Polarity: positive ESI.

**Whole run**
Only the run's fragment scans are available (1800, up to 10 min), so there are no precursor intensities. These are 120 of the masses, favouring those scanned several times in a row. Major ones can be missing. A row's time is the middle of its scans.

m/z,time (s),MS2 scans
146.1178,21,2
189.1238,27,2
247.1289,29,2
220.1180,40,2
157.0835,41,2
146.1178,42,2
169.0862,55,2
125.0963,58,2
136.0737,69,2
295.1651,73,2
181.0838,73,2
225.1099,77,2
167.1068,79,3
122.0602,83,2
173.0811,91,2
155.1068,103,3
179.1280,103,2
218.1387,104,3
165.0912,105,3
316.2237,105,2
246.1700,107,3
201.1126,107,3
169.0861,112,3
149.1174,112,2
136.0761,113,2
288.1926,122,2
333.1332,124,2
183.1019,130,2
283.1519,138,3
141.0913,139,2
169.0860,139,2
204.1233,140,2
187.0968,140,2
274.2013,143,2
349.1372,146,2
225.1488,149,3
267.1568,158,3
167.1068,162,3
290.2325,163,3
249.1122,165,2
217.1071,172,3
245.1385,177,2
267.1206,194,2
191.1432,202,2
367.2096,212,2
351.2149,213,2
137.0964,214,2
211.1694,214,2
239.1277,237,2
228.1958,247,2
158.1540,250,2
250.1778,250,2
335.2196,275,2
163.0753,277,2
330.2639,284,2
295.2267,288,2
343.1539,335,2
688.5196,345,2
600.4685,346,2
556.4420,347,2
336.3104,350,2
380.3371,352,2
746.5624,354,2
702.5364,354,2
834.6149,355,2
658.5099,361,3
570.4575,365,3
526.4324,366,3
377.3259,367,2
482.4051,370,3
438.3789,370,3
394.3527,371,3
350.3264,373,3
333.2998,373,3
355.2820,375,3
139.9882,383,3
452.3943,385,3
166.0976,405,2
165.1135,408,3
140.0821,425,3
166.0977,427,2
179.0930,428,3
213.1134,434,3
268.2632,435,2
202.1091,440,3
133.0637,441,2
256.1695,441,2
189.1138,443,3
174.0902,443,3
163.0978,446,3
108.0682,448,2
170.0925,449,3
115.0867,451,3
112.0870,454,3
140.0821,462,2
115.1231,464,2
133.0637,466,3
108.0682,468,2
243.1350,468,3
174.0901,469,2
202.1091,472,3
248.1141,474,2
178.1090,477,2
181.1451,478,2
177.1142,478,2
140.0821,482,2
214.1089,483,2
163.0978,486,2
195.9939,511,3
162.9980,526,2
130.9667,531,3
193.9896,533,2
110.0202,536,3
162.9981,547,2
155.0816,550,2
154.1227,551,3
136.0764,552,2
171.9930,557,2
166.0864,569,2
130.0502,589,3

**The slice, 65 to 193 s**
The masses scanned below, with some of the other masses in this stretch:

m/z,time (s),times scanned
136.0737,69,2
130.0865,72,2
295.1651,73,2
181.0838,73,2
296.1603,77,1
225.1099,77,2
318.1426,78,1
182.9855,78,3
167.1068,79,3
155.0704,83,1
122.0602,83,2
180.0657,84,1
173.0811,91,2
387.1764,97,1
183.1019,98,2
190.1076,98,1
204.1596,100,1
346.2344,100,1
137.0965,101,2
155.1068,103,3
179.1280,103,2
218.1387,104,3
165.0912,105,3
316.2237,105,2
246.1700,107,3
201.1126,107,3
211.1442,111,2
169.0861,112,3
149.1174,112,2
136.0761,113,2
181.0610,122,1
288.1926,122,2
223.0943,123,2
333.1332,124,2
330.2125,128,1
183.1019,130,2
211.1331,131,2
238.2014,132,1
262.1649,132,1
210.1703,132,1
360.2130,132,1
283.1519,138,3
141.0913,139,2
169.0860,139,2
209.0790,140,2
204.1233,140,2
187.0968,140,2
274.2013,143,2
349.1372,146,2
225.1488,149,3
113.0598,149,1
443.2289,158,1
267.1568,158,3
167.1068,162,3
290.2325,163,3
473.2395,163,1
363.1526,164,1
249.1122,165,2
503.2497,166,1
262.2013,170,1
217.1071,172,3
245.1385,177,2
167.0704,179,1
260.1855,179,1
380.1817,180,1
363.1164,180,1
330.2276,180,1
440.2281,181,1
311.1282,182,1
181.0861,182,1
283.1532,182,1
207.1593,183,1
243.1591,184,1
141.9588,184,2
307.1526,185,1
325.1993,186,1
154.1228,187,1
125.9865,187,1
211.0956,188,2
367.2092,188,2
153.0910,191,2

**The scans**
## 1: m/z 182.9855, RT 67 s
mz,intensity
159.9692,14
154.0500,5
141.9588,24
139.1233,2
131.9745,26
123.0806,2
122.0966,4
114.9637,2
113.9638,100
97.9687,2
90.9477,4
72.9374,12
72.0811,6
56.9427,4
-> Reads as inorganic or metal-containing ion.

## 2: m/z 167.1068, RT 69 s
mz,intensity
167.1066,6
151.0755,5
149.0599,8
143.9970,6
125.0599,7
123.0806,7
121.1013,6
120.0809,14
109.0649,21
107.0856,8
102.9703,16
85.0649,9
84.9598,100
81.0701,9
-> Small ions: 151.0755 C9H11O2+, 125.0599 C7H9O2+, 123.0806 C8H11O+, 121.1013 C9H13+, 120.0809 C8H10N+, 109.0649 C7H9O+, 107.0856 C8H11+, 85.0649 C5H9O+, 81.0701 C6H9+.

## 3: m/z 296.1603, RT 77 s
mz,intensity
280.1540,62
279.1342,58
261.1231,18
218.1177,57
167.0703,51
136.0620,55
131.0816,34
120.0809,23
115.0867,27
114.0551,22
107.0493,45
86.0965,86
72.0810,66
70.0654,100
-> Best ion formula, uncertain: C14H22N3O4+.
Peak formulas, by exact mass:
279.1342: C14H19N2O4+
261.1231: C14H17N2O3+
218.1177: C13H16NO2+
167.0703: C9H11O3+
131.0816: C5H11N2O2+
120.0809: C8H10N+
115.0867: C5H11N2O+
114.0551: C5H8NO2+
107.0493: C7H7O+
86.0965: C5H12N+
72.0810: C4H10N+
70.0654: C4H8N+

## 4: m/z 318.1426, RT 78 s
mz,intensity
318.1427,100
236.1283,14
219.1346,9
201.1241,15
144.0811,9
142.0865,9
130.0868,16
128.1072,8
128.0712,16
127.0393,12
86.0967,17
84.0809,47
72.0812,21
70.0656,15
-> Composition C14H21N3NaO4+; not identified further. This ion alone may not settle the call.
Peak formulas, by exact mass:
318.1427: C14H21N3NaO4+ (precursor)
236.1283: C13H18NO3+
219.1346: C9H19N2O4+
201.1241: C9H17N2O3+
144.0811: C10H10N+
142.0865: C7H12NO2+
130.0868: C6H12NO2+
128.1072: C7H14NO+
128.0712: C6H10NO2+
127.0393: C6H7O3+
86.0967: C5H12N+
84.0809: C5H10N+
72.0812: C4H10N+
70.0656: C4H8N+

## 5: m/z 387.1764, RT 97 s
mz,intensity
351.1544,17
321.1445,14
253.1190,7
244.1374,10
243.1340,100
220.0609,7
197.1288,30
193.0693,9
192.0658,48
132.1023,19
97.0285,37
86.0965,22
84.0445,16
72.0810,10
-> Best ion formula, uncertain: C17H27N2O8+.
Peak formulas, by exact mass:
351.1544: C17H23N2O6+
321.1445: C16H21N2O5+
253.1190: C12H17N2O4+
243.1340: C11H19N2O4+
197.1288: C10H17N2O2+
192.0658: C10H10NO3+
132.1023: C6H14NO2+
97.0285: C5H5O2+
86.0965: C5H12N+
84.0445: C4H6NO+
72.0810: C4H10N+

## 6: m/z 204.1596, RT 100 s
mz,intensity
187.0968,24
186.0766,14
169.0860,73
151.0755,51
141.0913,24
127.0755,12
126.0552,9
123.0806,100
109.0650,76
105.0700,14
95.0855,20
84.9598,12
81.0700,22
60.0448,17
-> Ion C10H22NO3+, likely [M+NH4]+ of C10H18O3; structure open.
Peak formulas, by exact mass:
141.0913: C8H13O2+
127.0755: C7H11O2+
123.0806: C8H11O+
109.0650: C7H9O+
105.0700: C8H9+
95.0855: C7H11+
81.0700: C6H9+

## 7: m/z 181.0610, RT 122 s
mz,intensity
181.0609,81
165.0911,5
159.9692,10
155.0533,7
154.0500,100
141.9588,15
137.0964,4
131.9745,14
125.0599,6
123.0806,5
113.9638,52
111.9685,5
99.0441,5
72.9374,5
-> Ion C8H9N2O3+, likely [M+H]+ of C8H8N2O3; structure open.
Chance of each structure for C8H8N2O3 [M+H]+:
6-carbamoyl-2-methylpyridine-3-carboxylic acid, Cc1nc(C(N)=O)ccc1C(=O)O 0.07
Cc1cc(C(=O)O)cc(C(N)=O)n1 (in silico) 0.05
2-(6-carbamoyl-3-pyridinyl)acetic acid, NC(=O)c1ccc(CC(=O)O)cn1 0.03
other 0.85
Peak formulas, by exact mass:
181.0609: C8H9N2O3+ (precursor)
154.0500: C7H8NO3+
125.0599: C7H9O2+
99.0441: C5H7O2+

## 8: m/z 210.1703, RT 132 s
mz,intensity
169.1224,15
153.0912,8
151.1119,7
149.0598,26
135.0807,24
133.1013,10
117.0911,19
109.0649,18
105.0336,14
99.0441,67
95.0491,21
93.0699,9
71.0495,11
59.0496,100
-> Ion C9H24NO4+, likely [M+NH4]+ of C9H20O4; structure open. Likely class: Organooxygen compounds.
Peak formulas, by exact mass:
117.0911: C6H13O2+
109.0649: C7H9O+
99.0441: C5H7O2+
95.0491: C6H7O+
93.0699: C7H9+
71.0495: C4H7O+
59.0496: C3H7O+

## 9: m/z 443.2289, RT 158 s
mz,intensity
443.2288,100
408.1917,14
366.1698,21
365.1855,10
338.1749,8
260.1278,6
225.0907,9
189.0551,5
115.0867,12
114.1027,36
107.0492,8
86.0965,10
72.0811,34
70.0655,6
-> Best ion formula, uncertain: C23H31N4O5+.
Peak formulas, by exact mass:
443.2288: C23H31N4O5+ (precursor)
408.1917: C23H26N3O4+
366.1698: C22H24NO4+
365.1855: C22H25N2O3+
338.1749: C21H24NO3+
260.1278: C15H18NO3+
225.0907: C15H13O2+
189.0551: C11H9O3+
115.0867: C5H11N2O+
114.1027: C5H12N3+
107.0492: C7H7O+
86.0965: C5H12N+
72.0811: C4H10N+
70.0655: C4H8N+

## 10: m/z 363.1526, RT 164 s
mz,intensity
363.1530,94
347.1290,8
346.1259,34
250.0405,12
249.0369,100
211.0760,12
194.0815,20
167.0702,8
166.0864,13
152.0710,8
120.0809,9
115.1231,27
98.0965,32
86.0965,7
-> Precursor loses NH3 to 346.1259. Small ions: 166.0864 C9H12NO2+, 152.0710 C8H10NO2+, 120.0809 C8H10N+, 115.1231 C6H15N2+, 98.0965 C6H12N+, 86.0965 C5H12N+. Tentative formulas, best first: C16H24N2NaO6+ 0.39.

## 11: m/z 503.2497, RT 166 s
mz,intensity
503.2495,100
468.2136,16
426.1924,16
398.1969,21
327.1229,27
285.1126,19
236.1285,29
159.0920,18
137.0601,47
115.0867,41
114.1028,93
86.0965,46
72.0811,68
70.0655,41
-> Precursor loses H2O + NH3 to 468.2136. Small ions: 159.0920 C10H11N2+, 137.0601 C8H9O2+, 115.0867 C5H11N2O+, 114.1028 C5H12N3+, 86.0965 C5H12N+, 72.0811 C4H10N+, 70.0655 C4H8N+. Tentative formulas, best first: C25H35N4O7+ 0.25.

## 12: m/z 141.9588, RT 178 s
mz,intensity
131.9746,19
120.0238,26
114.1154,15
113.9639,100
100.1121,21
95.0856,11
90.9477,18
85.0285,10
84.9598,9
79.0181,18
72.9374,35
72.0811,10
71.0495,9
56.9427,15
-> Probably not a sample metabolite as such: iron adduct ion, FeC3H4NO2+.

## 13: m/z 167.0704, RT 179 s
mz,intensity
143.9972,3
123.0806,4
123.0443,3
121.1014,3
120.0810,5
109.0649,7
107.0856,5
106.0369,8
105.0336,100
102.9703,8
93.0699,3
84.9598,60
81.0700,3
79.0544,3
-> Likely 2-Hydroxyethyl benzoate, O=C(OCCO)c1ccccc1 (C9H10O3, [M+H]+). Likely class: Benzene and substituted derivatives.
Chance of each structure for C9H10O3 [M+H]+:
2-Hydroxyethyl benzoate, O=C(OCCO)c1ccccc1 0.72
other 0.28
Peak formulas, by exact mass:
123.0806: C8H11O+
109.0649: C7H9O+
105.0336: C7H5O+ benzoyl

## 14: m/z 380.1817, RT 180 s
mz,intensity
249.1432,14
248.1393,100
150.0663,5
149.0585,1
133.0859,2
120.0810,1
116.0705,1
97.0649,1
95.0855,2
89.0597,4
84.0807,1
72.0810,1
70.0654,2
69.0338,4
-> Likely CCCCCC(=O)Cc1cnc2ccn(C3OC(CO)C(O)C3O)c(=O)n12 (C18H25N3O6, [M+H]+). Likely class: Pyrimidine nucleosides.
Chance of each structure for C18H25N3O6 [M+H]+:
CCCCCC(=O)Cc1cnc2ccn(C3OC(CO)C(O)C3O)c(=O)n12 0.75
other 0.25
Peak formulas, by exact mass:
248.1393: C13H18N3O2+ from *n1ccc2ncc(CC(=O)CCCCC)n2c1=O
150.0663: C7H8N3O+
89.0597: C4H9O2+

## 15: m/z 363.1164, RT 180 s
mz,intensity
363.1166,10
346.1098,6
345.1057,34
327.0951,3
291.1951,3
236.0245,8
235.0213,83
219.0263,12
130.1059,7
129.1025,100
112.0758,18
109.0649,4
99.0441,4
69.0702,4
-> Best ion formula, uncertain: C15H18F3N2O5+.
Peak formulas, by exact mass:
363.1166: C15H18F3N2O5+ (precursor)
345.1057: C15H16F3N2O4+
129.1025: C6H13N2O+
112.0758: C6H10NO+

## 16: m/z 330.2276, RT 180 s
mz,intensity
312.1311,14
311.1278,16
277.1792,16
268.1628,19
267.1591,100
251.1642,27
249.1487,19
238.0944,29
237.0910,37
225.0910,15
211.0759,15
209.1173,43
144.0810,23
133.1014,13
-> Best ion formula, uncertain: C17H32NO5+. Likely class: Prenol lipids.
Peak formulas, by exact mass:
277.1792: C17H25O3+
267.1591: C15H23O4+
251.1642: C15H23O3+
249.1487: C15H21O3+
133.1014: C10H13+

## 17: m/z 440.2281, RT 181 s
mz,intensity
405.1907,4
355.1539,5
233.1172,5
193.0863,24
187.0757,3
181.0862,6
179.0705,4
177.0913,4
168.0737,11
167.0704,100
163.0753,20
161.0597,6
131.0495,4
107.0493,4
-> Tentatively 5,5'-Dimethoxysecoisolariciresinol, COc1cc(CC(CO)C(CO)Cc2cc(OC)c(O)c(OC)c2)cc(OC)c1O (C22H30O8, [M+NH4]+). Likely class: Dibenzylbutane lignans.
Chance of each structure for C22H30O8 [M+NH4]+:
5,5'-Dimethoxysecoisolariciresinol, COc1cc(CC(CO)C(CO)Cc2cc(OC)c(O)c(OC)c2)cc(OC)c1O 0.53
other 0.47
Peak formulas, by exact mass:
405.1907: C22H29O7+
355.1539: C21H23O5+
233.1172: C14H17O3+
193.0863: C11H13O3+
181.0862: C10H13O3+
167.0704: C9H11O3+
163.0753: C10H11O2+
161.0597: C10H9O2+

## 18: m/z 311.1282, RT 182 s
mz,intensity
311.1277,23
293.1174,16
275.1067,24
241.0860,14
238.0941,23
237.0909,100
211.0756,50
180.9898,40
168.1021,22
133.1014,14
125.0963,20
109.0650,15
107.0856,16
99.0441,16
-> Ion C19H19O4+, likely [M+H]+ of C19H18O4; structure open.
Chance of each structure for C19H18O4 [M+H]+:
O=C1CCc2ccc(O)c(c2)-c2cc(ccc2O)CCC2OC12 0.09
O=C1C=CC(O)Cc2ccc(O)c(c2)-c2cc(ccc2O)CC1 0.07
O=C1C=CCCc2ccc(O)c(c2)-c2cc(ccc2O)CC1O 0.05
O=C1Cc2ccc(O)c(c2)-c2cc(ccc2O)CCCC2OC12 0.05
other 0.74
Peak formulas, by exact mass:
311.1277: C19H19O4+ (precursor)
293.1174: C19H17O3+
275.1067: C19H15O2+
241.0860: C15H13O3+
237.0909: C16H13O2+
211.0756: C14H11O2+
133.1014: C10H13+
125.0963: C8H13O+
109.0650: C7H9O+
107.0856: C8H11+
99.0441: C5H7O2+

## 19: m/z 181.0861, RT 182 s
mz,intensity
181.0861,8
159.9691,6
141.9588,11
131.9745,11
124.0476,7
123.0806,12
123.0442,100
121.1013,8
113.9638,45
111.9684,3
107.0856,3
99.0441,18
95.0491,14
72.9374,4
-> Composition C10H13O3+; not identified further.
Peak formulas, by exact mass:
181.0861: C10H13O3+ (precursor)
123.0806: C8H11O+
123.0442: C7H7O2+
99.0441: C5H7O2+
95.0491: C6H7O+

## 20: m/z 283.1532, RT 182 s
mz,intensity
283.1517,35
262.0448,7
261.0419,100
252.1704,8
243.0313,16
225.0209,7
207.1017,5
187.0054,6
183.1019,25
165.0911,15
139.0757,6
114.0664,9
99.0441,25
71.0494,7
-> Best ion formula, uncertain: C15H23O5+. A better scan would help confirm this. Some main peaks are unassigned, so the spectrum may be mixed.

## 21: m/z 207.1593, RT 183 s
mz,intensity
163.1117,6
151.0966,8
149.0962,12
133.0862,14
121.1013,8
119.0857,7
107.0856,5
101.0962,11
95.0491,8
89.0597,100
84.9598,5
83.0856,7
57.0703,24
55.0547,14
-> Likely Triethylene glycol monobutyl ether, CCCCOCCOCCOCCO (C10H22O4, [M+H]+).
Chance of each structure for C10H22O4 [M+H]+:
Triethylene glycol monobutyl ether, CCCCOCCOCCOCCO 0.82
other 0.18
Peak formulas, by exact mass:
151.0966: C6H15O4+ from *OCCOCCOCCO
133.0862: C6H13O3+ from *CCOCCOCCO
121.1013: C9H13+
119.0857: C9H11+
107.0856: C8H11+
101.0962: C6H13O+ from *CCOCCCC
95.0491: C6H7O+
89.0597: C4H9O2+ from *CCOCCO
83.0856: C6H11+
57.0703: C4H9+ from *CCCC
55.0547: C4H7+

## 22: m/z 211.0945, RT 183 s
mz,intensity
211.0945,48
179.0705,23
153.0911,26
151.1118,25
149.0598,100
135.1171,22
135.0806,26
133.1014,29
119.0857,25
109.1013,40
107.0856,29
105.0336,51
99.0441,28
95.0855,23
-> Ion C9H16NaO4+, likely [M+Na]+ of C9H16O4; structure open. A better scan would help confirm this.
Chance of each structure for C9H16O4 [M+Na]+:
Azelaic acid, O=C(O)CCCCCCCC(=O)O 0.09
4,6-dihydroxy-3,5,7-trimethyloxepan-2-one, CC1OC(=O)C(C)C(O)C(C)C1O 0.03
other 0.88
Peak formulas, by exact mass:
211.0945: C9H16NaO4+ (precursor)
153.0911: C9H13O2+
135.0806: C9H11O+
119.0857: C9H11+
109.1013: C8H13+
107.0856: C8H11+
105.0336: C7H5O+
99.0441: C5H7O2+
95.0855: C7H11+

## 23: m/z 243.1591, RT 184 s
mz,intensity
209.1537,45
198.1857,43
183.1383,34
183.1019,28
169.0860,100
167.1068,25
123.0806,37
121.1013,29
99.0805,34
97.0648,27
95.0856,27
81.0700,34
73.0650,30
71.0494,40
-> Ion C13H23O4+, likely [M+H]+ of C13H22O4; structure open.
Peak formulas, by exact mass:
183.1383: C11H19O2+
183.1019: C10H15O3+
169.0860: C9H13O3+
167.1068: C10H15O2+
123.0806: C8H11O+
121.1013: C9H13+
99.0805: C6H11O+
97.0648: C6H9O+
95.0856: C7H11+
81.0700: C6H9+
73.0650: C4H9O+
71.0494: C4H7O+

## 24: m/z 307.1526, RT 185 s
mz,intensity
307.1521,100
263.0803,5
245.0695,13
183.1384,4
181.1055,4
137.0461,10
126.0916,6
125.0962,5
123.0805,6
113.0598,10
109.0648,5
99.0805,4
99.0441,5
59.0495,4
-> Small ions: 137.0461 C5H5N4O+, 126.0916 C7H12NO+, 125.0962 C8H13O+, 123.0805 C8H11O+, 113.0598 C6H9O2+, 109.0648 C7H9O+, 99.0805 C6H11O+, 99.0441 C5H7O2+, 59.0495 C3H7O+.

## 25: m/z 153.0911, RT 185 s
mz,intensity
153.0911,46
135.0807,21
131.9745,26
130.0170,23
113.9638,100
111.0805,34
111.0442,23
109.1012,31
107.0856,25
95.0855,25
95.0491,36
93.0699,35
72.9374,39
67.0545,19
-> Ion C9H13O2+, likely [M+H]+ of C9H12O2; structure open.
Chance of each structure for C9H12O2 [M+H]+:
2-Propenyl 2,4-hexadienoate, C=CCOC(=O)C=CC=CC 0.08
4-(5-methyl-2-furanyl)-2-butanone, CC(=O)CCc1ccc(C)o1 0.03
other 0.89
Peak formulas, by exact mass:
153.0911: C9H13O2+ (precursor)
135.0807: C9H11O+
111.0805: C7H11O+
111.0442: C6H7O2+
109.1012: C8H13+
107.0856: C8H11+
95.0855: C7H11+
95.0491: C6H7O+
93.0699: C7H9+
67.0545: C5H7+

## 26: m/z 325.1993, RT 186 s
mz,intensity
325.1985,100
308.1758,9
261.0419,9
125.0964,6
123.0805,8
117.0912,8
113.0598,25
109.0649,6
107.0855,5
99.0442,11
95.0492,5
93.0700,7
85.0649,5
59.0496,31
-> Best ion formula, uncertain: C16H30NaO5+. This ion alone may not settle the call.
Peak formulas, by exact mass:
325.1985: C16H30NaO5+ (precursor)
125.0964: C8H13O+
123.0805: C8H11O+
117.0912: C6H13O2+
113.0598: C6H9O2+
109.0649: C7H9O+
107.0855: C8H11+
99.0442: C5H7O2+
95.0492: C6H7O+
93.0700: C7H9+
85.0649: C5H9O+
59.0496: C3H7O+

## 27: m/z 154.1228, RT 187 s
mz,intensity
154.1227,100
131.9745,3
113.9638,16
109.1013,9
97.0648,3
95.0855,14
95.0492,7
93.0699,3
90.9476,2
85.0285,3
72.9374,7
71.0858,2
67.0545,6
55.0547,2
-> Best ion formula, uncertain: C9H16NO+.
Peak formulas, by exact mass:
154.1227: C9H16NO+ (precursor)
109.1013: C8H13+
97.0648: C6H9O+
95.0855: C7H11+
95.0492: C6H7O+
93.0699: C7H9+
71.0858: C5H11+
67.0545: C5H7+
55.0547: C4H7+

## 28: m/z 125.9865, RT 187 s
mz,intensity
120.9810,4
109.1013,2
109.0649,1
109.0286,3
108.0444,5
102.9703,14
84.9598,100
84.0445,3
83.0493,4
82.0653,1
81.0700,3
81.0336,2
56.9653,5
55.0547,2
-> Probably not a sample metabolite as such: calcium adduct ion, CaC3H4NO2+.

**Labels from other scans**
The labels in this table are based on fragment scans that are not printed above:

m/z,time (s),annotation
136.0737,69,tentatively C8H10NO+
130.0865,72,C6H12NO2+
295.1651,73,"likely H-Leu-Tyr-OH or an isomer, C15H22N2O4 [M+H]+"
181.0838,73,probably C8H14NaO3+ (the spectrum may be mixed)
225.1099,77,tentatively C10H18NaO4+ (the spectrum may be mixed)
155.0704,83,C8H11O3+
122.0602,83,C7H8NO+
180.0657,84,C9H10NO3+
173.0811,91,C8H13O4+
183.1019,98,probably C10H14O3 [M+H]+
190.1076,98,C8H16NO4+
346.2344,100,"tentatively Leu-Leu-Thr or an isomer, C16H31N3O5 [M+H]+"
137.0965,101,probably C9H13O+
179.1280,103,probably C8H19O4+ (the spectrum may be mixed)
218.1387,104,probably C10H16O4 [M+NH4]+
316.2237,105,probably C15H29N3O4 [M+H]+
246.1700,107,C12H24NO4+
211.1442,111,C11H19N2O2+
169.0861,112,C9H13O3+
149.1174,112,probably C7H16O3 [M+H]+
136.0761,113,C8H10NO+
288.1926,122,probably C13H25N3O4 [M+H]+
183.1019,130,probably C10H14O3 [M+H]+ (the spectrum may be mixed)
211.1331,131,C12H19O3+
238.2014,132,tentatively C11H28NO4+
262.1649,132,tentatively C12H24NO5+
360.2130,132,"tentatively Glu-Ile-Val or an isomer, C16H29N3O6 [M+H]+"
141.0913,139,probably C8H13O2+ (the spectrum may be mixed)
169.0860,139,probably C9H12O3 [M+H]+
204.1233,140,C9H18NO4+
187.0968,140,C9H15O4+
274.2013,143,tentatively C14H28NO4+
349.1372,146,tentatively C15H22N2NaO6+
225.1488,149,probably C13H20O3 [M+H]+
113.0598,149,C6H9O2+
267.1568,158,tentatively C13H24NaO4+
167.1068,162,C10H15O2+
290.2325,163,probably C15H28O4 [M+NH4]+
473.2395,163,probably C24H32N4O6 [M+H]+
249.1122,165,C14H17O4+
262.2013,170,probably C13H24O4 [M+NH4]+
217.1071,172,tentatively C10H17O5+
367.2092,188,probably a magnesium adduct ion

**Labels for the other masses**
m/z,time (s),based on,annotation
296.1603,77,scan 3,tentatively C14H22N3O4+
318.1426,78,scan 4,probably C14H21N3NaO4+
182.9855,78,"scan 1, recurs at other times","probably an inorganic or metal-containing ion (perhaps background, or a peak's tail)"
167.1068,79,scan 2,no label
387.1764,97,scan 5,tentatively C17H27N2O8+
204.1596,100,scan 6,probably C10H18O3 [M+NH4]+
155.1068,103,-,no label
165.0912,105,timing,probably [M+H-2H2O]+ of the molecule that gives 218.1387 (C10H16O4)
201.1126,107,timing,probably [M+H]+ of the molecule that gives 218.1387 (C10H16O4)
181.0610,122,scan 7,probably C8H8N2O3 [M+H]+
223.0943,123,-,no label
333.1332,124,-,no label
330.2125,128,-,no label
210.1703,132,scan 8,probably C9H20O4 [M+NH4]+
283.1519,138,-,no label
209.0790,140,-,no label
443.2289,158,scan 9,tentatively C23H31N4O5+
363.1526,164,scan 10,no label
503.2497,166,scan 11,no label
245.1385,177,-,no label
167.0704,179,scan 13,"likely 2-Hydroxyethyl benzoate, C9H10O3 [M+H]+, usually a lab contaminant"
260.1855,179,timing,probably [M+NH4]+ of the molecule that gives 243.1591 (C13H22O4)
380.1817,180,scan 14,"likely CCCCCC(=O)Cc1cnc2ccn(C3OC(CO)C(O)C3O)c(=O)n12, C18H25N3O6 [M+H]+"
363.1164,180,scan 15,tentatively C15H18F3N2O5+
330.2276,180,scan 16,tentatively C17H32NO5+
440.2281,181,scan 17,"tentatively 5,5'-Dimethoxysecoisolariciresinol, C22H30O8 [M+NH4]+"
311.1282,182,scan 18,probably C19H18O4 [M+H]+
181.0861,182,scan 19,C10H13O3+
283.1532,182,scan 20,tentatively C15H23O5+ (the spectrum may be mixed)
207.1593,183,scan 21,"likely Triethylene glycol monobutyl ether, C10H22O4 [M+H]+, usually a lab contaminant"
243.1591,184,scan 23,probably C13H22O4 [M+H]+
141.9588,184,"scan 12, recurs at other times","probably an iron adduct ion (perhaps background, or a peak's tail)"
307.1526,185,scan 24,no label
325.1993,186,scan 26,tentatively C16H30NaO5+
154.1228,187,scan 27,tentatively C9H16NO+
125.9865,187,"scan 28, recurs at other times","probably a calcium adduct ion (perhaps background, or a peak's tail)"
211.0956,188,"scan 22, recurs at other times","probably C9H16O4 [M+Na]+ (perhaps background, or a peak's tail)"
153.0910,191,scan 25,probably C9H12O2 [M+H]+

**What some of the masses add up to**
- At 104 s, 3 masses probably come from one molecule, C10H16O4: 218.1387 [M+NH4]+, 201.1126 [M+H]+ and 165.0912 [M+H-2H2O]+.
- At 184 s, 2 masses probably come from one molecule, C13H22O4: 243.1591 [M+H]+ and 260.1855 [M+NH4]+.